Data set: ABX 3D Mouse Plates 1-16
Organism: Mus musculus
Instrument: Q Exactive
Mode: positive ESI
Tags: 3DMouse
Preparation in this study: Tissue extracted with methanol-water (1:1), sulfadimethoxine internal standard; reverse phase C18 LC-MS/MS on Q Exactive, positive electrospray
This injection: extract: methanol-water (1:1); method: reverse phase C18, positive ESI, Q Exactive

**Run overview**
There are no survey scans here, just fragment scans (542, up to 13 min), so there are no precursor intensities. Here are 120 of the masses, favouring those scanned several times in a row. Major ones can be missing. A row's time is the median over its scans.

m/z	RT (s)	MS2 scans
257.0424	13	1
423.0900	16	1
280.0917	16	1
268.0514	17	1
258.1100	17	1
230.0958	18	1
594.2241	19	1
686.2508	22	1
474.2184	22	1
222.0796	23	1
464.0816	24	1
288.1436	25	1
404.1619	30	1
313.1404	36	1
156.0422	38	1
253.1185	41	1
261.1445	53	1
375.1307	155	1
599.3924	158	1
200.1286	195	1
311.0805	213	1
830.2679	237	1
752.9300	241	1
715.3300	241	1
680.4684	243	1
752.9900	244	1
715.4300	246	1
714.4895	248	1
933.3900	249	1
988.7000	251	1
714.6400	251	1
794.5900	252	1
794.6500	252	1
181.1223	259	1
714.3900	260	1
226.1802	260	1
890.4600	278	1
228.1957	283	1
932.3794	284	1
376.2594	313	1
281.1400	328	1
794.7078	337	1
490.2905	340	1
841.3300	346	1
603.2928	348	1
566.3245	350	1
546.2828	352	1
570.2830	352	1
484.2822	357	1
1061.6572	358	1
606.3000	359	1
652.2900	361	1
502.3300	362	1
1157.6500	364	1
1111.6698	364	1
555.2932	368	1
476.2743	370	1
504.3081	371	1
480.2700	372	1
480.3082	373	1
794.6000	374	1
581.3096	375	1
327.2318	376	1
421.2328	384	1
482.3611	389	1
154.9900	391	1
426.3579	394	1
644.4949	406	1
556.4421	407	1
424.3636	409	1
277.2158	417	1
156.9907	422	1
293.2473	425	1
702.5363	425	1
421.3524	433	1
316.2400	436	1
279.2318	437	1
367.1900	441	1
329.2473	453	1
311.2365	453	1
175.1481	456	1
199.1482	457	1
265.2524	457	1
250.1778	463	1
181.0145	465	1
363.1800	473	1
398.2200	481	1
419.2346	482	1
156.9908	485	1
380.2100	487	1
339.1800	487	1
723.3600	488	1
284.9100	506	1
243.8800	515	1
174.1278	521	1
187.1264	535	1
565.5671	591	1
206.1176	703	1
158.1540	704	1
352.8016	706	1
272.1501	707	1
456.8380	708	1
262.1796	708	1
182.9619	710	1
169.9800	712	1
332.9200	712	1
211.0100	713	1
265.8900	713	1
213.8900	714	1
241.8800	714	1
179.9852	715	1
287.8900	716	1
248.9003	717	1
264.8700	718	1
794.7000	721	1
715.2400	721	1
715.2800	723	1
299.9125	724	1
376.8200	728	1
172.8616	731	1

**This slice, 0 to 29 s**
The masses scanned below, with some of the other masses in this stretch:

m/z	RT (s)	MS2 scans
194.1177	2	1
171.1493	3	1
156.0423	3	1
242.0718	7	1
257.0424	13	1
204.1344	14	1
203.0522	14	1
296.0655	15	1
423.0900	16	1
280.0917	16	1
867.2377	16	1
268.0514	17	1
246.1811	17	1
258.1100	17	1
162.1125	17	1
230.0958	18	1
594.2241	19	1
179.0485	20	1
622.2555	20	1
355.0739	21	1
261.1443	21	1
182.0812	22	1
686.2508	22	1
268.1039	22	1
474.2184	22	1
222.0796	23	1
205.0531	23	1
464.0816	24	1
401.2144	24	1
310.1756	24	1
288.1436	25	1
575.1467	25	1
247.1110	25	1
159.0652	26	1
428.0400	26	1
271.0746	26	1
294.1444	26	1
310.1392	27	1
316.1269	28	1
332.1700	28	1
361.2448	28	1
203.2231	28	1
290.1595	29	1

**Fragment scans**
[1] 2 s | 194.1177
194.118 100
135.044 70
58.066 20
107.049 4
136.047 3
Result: [M]+ of C11H16NO2; best candidate, uncertain: (4-carboxyphenyl)methyl-trimethylazanium, C[N+](C)(C)Cc1ccc(C(=O)O)cc1. Estimated probability 0.58.
Possible structures for C11H16NO2 [M]+ (probability):
(4-carboxyphenyl)methyl-trimethylazanium, C[N+](C)(C)Cc1ccc(C(=O)O)cc1 0.58
(3-carboxyphenyl)methyl-trimethylazanium, C[N+](C)(C)Cc1cccc(C(=O)O)c1 0.06
something else 0.36
Peaks:
58.066 = C3H8N+ (C8H8O2 lost)
107.049 = C7H7O+ (C4H9NO lost)
135.044 = C8H7O2+ (C3H9N lost)
194.118 = C11H16NO2+ (precursor)

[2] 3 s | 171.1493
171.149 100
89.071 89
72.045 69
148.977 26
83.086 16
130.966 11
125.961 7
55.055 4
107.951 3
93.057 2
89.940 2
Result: C9H19N2O+; most likely C9H18N2O as [M+H]+. No structure assigned. Estimated probability 0.89.
Possible structures for C9H18N2O [M+H]+ (probability):
3-Cyclohexyl-1,1-dimethylurea, CN(C)C(=O)NC1CCCCC1 0.28
something else 0.72
Peaks:
55.055 = C4H7+ (C5H12N2O lost)
72.045 = C3H6NO+ (C6H13N lost)
83.086 = C6H11+ (C3H8N2O lost)
89.071 = C3H9N2O+ (C6H10 lost)
171.149 = C9H19N2O+ (precursor)

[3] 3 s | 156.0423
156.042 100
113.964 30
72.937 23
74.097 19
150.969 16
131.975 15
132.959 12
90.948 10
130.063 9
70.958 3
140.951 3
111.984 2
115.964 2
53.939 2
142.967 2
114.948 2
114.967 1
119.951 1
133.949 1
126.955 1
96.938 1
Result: Reads as inorganic or metal-containing ion. This scan alone may not settle the call. Estimated probability 0.78.

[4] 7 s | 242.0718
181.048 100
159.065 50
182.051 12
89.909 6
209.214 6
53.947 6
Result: [M+Na]+ of C9H14O6, probably triacetin, CC(=O)OCC(COC(C)=O)OC(C)=O. Estimated probability 0.84. Class: Glycerolipids. What was isolated is the M+1 isotope of that ion.

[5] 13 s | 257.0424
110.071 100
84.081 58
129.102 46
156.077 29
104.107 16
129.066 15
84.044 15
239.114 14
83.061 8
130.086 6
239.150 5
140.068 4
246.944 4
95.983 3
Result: By mass alone: 156.077 C6H10N3O2+, 129.066 C5H9N2O2+, 110.071 C5H8N3+, 84.044 C4H6NO+, 83.061 C4H7N2+. No formula scored well. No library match.

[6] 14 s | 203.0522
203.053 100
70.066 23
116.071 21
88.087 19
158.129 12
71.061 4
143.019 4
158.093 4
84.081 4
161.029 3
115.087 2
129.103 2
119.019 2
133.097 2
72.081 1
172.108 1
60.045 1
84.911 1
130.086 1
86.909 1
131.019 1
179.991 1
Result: No formula scored well. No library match.

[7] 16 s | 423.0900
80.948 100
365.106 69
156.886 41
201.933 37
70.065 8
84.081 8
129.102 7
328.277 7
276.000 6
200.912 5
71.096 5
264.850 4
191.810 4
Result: Reads as inorganic or metal-containing ion. Estimated probability 0.80.

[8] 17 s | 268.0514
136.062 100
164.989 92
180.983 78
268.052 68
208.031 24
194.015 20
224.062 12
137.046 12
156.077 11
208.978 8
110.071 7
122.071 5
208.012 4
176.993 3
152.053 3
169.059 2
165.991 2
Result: The ion is C9H15KN3O2S+. Another ion of the same compound would help confirm this. Estimated probability 0.98.
Peaks:
110.071 = C5H8N3+ (C4H7KO2S lost)
122.071 = C6H8N3+ (C3H7KO2S lost)
156.077 = C6H10N3O2+ (C3H5KS lost)
164.989 = C5H6KN2S+ (C4H9NO2 lost)
180.983 = C5H6KN2OS+ (C4H9NO lost)
194.015 = C6H9KN3S+ (C3H6O2 lost)
208.031 = C7H11KN3S+ (C2H4O2 lost)
208.978 = C6H6KN2O2S+ (C3H9N lost)
224.062 = C8H15KN3S+ (CO2 lost)
268.052 = C9H15KN3O2S+ (precursor)

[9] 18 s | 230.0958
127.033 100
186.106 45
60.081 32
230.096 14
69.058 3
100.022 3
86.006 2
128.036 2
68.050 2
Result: Level 2: Ergothioneine | C9H15N3O2S | [M+H]+ | C[N+](C)(C)C(Cc1c[nH]c(=S)[nH]1)C(=O)[O-] Stereochemistry is not determined.
Peaks:
60.081 = C3H10N+ protonated trimethylamine
68.050 = C4H6N+ (C5H10N2O2S lost)
86.006 = C3H4NS+ (C6H12N2O2 lost)
100.022 = C4H6NS+ (C5H10N2O2 lost)
127.033 = C5H7N2S+ (C4H9NO2 lost)
186.106 = C8H16N3S+ (CO2 lost)
230.096 = C9H16N3O2S+ (precursor)

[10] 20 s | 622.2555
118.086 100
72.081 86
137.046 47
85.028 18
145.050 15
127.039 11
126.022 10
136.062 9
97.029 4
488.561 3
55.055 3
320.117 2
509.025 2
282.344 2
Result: By mass alone: 137.046 C5H5N4O+, 136.062 C5H6N5+, 127.039 C6H7O3+, 118.086 C5H12NO2+, 85.028 C4H5O2+, 72.081 C4H10N+. No formula scored well. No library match.

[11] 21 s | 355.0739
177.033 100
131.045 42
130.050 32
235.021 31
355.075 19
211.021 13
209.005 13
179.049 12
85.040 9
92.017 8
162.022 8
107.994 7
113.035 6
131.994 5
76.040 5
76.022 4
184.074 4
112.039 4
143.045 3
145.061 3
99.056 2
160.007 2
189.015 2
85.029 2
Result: Likely Cys-Gly disulfide, NC(CSSCC(N)C(=O)NCC(=O)O)C(=O)NCC(=O)O or a close isomer (C10H18N4O6S2, [M+H]+). Estimated probability 0.74.
Peaks:
76.022 = C2H6NS+
76.040 = C2H6NO2+
85.040 = C3H5N2O+
92.017 = C2H6NOS+
112.039 = C5H6NO2+
113.035 = C4H5N2O2+
130.050 = C5H8NO3+
131.045 = C4H7N2O3+
162.022 = C5H8NO3S+ (C5H11N3O3S lost)
177.033 = C5H9N2O3S+ (C5H10N2O3S lost)
179.049 = C5H11N2O3S+ (C5H8N2O3S lost)
209.005 = C5H9N2O3S2+ (C5H10N2O3 lost)
211.021 = C5H11N2O3S2+ (C5H8N2O3 lost)
235.021 = C7H11N2O3S2+ (C3H8N2O3 lost)
355.075 = C10H19N4O6S2+ (precursor)

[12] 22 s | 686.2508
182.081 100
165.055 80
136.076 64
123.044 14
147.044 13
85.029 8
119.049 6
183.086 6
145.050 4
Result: By mass alone: 136.076 C8H10NO+, 123.044 C7H7O2+, 85.029 C4H5O2+. No formula scored well. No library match.

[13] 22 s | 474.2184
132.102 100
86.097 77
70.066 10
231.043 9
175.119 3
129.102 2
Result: By mass alone: 132.102 C6H14NO2+, 86.097 C5H12N+, 70.066 C4H8N+. No formula scored well. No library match.

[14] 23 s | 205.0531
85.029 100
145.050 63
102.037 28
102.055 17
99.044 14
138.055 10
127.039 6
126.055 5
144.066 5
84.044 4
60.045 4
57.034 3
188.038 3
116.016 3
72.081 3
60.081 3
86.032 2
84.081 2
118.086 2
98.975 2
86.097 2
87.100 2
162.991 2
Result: The ion is C8H13O4S+. Another ion of the same compound would help confirm this. Estimated probability 0.95.
Peaks:
85.029 = C4H5O2+ (C4H8O2S lost)
99.044 = C5H7O2+ (C3H6O2S lost)
127.039 = C6H7O3+ (C2H6OS lost)
145.050 = C6H9O4+ (C2H4S lost)

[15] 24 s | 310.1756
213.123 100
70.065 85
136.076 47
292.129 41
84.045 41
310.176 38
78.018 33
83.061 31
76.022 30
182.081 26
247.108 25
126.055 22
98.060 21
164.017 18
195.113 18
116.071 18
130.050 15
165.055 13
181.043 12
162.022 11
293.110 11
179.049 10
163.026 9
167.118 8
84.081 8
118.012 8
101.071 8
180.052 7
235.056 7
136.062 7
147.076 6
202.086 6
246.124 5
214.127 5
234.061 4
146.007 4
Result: Likely Pro-Pro-Pro, O=C(O)C1CCCN1C(=O)C1CCCN1C(=O)C1CCCN1 or a close isomer (C15H23N3O4, [M+H]+). Estimated probability 0.74.
Peaks:
70.065 = C4H8N+
83.061 = C4H7N2+
84.045 = C4H6NO+
84.081 = C5H10N+
98.060 = C5H8NO+
101.071 = C4H9N2O+
116.071 = C5H10NO2+ (C10H14N2O2 lost)
126.055 = C6H8NO2+ (C9H16N2O2 lost)
130.050 = C5H8NO3+ (C10H16N2O lost)
136.076 = C8H10NO+ (C7H14N2O3 lost)
147.076 = C5H11N2O3+ (C10H13NO lost)
165.055 = C9H9O3+ (C6H15N3O lost)
167.118 = C9H15N2O+ (C6H9NO3 lost)
182.081 = C9H12NO3+ (C6H12N2O lost)
195.113 = C10H15N2O2+ (C5H9NO2 lost)
202.086 = C12H12NO2+
213.123 = C10H17N2O3+ (C5H7NO lost)
246.124 = C13H16N3O2+
247.108 = C13H15N2O3+
310.176 = C15H24N3O4+ (precursor)

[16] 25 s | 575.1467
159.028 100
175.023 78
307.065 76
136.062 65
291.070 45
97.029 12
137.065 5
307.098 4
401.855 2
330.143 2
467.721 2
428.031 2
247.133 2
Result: By mass alone: 136.062 C5H6N5+, 97.029 C5H5O2+. No formula scored well. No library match.

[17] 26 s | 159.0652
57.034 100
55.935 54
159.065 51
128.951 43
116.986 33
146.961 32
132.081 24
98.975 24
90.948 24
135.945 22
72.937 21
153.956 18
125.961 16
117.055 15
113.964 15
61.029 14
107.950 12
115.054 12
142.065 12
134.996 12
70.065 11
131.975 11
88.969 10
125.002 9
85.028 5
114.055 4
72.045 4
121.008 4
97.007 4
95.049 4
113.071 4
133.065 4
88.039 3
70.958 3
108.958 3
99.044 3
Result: Mass differences fit C2H2O to 117.055. By mass alone: 117.055 C5H9O3+, 85.028 C4H5O2+, 61.029 C2H5O2+, 57.034 C3H5O+. No formula scored well. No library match.

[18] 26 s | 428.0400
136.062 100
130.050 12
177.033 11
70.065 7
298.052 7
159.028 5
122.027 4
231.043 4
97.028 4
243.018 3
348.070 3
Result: By mass alone: 136.062 C5H6N5+, 130.050 C5H8NO3+, 70.065 C4H8N+. No formula scored well. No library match.

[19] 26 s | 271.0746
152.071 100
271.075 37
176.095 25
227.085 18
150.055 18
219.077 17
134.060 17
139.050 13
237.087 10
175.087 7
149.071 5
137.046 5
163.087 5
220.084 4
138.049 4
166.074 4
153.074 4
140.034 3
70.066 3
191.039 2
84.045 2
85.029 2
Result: [M+H]+ of C11H14N2O4S; best candidate, uncertain: Cc1ncc(CO)c(C2NC(C(=O)O)CS2)c1O. Estimated probability 0.54.
Possible structures for C11H14N2O4S [M+H]+ (probability):
Cc1ncc(CO)c(C2NC(C(=O)O)CS2)c1O 0.54
Cc1ncc(CO)c(C=NC(CS)C(=O)O)c1O (in silico) 0.07
something else 0.39
Peaks:
134.060 = C8H8NO+ (C3H7NO3S lost)
139.050 = C6H7N2O2+ (C5H8O2S lost)
149.071 = C8H9N2O+ (C3H6O3S lost)
150.055 = C8H8NO2+ (C3H7NO2S lost)
152.071 = C8H10NO2+ (C3H5NO2S lost)
163.087 = C9H11N2O+ (C2H4O3S lost)
175.087 = C10H11N2O+ (CH4O3S lost)
176.095 = C10H12N2O+•
219.077 = C11H11N2O3+
227.085 = C10H15N2O2S+ (CO2 lost)
237.087 = C11H13N2O4+ (H2S lost)
271.075 = C11H15N2O4S+ (precursor)

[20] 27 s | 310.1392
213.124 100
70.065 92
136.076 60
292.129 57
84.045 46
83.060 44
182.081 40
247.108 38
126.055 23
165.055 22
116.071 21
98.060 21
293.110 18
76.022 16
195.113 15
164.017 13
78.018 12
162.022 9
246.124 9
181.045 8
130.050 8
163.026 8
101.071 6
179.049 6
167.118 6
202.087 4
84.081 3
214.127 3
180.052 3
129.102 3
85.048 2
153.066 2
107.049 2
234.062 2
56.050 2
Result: [M+H]+ of C14H19N3O5; a weak lead is Gln-Tyr, NC(=O)CCC(N)C(=O)NC(Cc1ccc(O)cc1)C(=O)O or something close to it. Estimated probability 0.52.
Peaks:
70.065 = C4H8N+
83.060 = C4H7N2+
84.045 = C4H6NO+
98.060 = C5H8NO+
101.071 = C4H9N2O+
116.071 = C5H10NO2+ (C9H10N2O3 lost)
126.055 = C6H8NO2+ (C8H12N2O3 lost)
130.050 = C5H8NO3+ (C9H12N2O2 lost)
136.076 = C8H10NO+ (C6H10N2O4 lost)
165.055 = C9H9O3+ (C5H11N3O2 lost)
167.118 = C9H15N2O+ (C5H5NO4 lost)
179.049 = C13H7O+
182.081 = C9H12NO3+ (C5H8N2O2 lost)
195.113 = C10H15N2O2+ (C4H5NO3 lost)
213.124 = C10H17N2O3+ (C4H3NO2 lost)
246.124 = C13H16N3O2+ (CH2O2 + H2O lost)
247.108 = C13H15N2O3+ (CH5NO2 lost)
292.129 = C14H18N3O4+ (H2O lost)

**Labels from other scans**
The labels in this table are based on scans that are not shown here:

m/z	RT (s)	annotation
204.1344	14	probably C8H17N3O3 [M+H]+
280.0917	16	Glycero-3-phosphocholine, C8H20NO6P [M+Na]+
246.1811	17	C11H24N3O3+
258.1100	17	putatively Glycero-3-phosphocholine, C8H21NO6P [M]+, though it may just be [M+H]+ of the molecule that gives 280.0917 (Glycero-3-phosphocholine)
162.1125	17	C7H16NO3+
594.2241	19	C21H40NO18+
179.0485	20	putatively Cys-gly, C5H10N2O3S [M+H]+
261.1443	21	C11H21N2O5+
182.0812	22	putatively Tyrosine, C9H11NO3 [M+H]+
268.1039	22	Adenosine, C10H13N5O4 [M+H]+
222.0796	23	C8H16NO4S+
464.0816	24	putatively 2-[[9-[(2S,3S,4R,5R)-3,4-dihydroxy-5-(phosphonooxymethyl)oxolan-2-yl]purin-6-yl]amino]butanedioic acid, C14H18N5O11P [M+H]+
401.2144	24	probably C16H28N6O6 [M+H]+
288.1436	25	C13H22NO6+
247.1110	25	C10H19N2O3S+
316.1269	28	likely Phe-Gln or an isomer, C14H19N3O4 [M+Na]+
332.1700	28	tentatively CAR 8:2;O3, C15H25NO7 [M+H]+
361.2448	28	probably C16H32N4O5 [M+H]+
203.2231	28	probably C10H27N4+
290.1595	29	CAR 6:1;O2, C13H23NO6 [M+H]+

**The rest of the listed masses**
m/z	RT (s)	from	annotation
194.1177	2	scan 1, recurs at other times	tentatively (4-carboxyphenyl)methyl-trimethylazanium, C11H16NO2 [M]+, usually a lab contaminant (perhaps background, or a peak's tail)
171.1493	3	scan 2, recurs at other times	probably C9H18N2O [M+H]+ (perhaps background, or a peak's tail)
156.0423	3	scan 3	probably an inorganic or metal-containing ion
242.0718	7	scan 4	perhaps an isotope peak of C9H14NaO6+
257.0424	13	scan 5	unknown
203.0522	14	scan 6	unknown
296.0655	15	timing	probably [M+K]+ of the molecule that gives 280.0917 (Glycero-3-phosphocholine)
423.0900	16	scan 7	probably an inorganic or metal-containing ion
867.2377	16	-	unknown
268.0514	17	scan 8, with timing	probably [M+K]+ of the molecule that gives 230.0958 (putatively Ergothioneine)
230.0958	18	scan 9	putatively Ergothioneine, C9H15N3O2S [M+H]+
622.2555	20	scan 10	unknown
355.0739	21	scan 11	likely Cys-Gly disulfide or an isomer, C10H18N4O6S2 [M+H]+
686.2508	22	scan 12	unknown
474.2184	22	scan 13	unknown
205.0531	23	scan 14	probably C8H13O4S+
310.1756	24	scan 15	likely Pro-Pro-Pro or an isomer, C15H23N3O4 [M+H]+
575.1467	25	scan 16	unknown
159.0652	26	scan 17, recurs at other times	unknown (perhaps background, or a peak's tail)
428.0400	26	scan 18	unknown
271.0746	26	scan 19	tentatively Cc1ncc(CO)c(C2NC(C(=O)O)CS2)c1O, C11H14N2O4S [M+H]+
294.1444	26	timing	probably [M+H]+ of the molecule that gives 316.1269 (likely Phe-Gln or an isomer)
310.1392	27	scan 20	tentatively Gln-Tyr or an isomer, C14H19N3O5 [M+H]+

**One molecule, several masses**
- At 16 s, 2 masses probably come from one molecule, Glycero-3-phosphocholine (C8H20NO6P): 280.0917 [M+Na]+ and 296.0655 [M+K]+.
- At 18 s, 2 masses probably come from one molecule, putatively Ergothioneine (C9H15N3O2S): 230.0958 [M+H]+ and 268.0514 [M+K]+.
- At 28 s, 2 masses probably come from one molecule, likely Phe-Gln or an isomer (C14H19N3O4): 316.1269 [M+Na]+ and 294.1444 [M+H]+.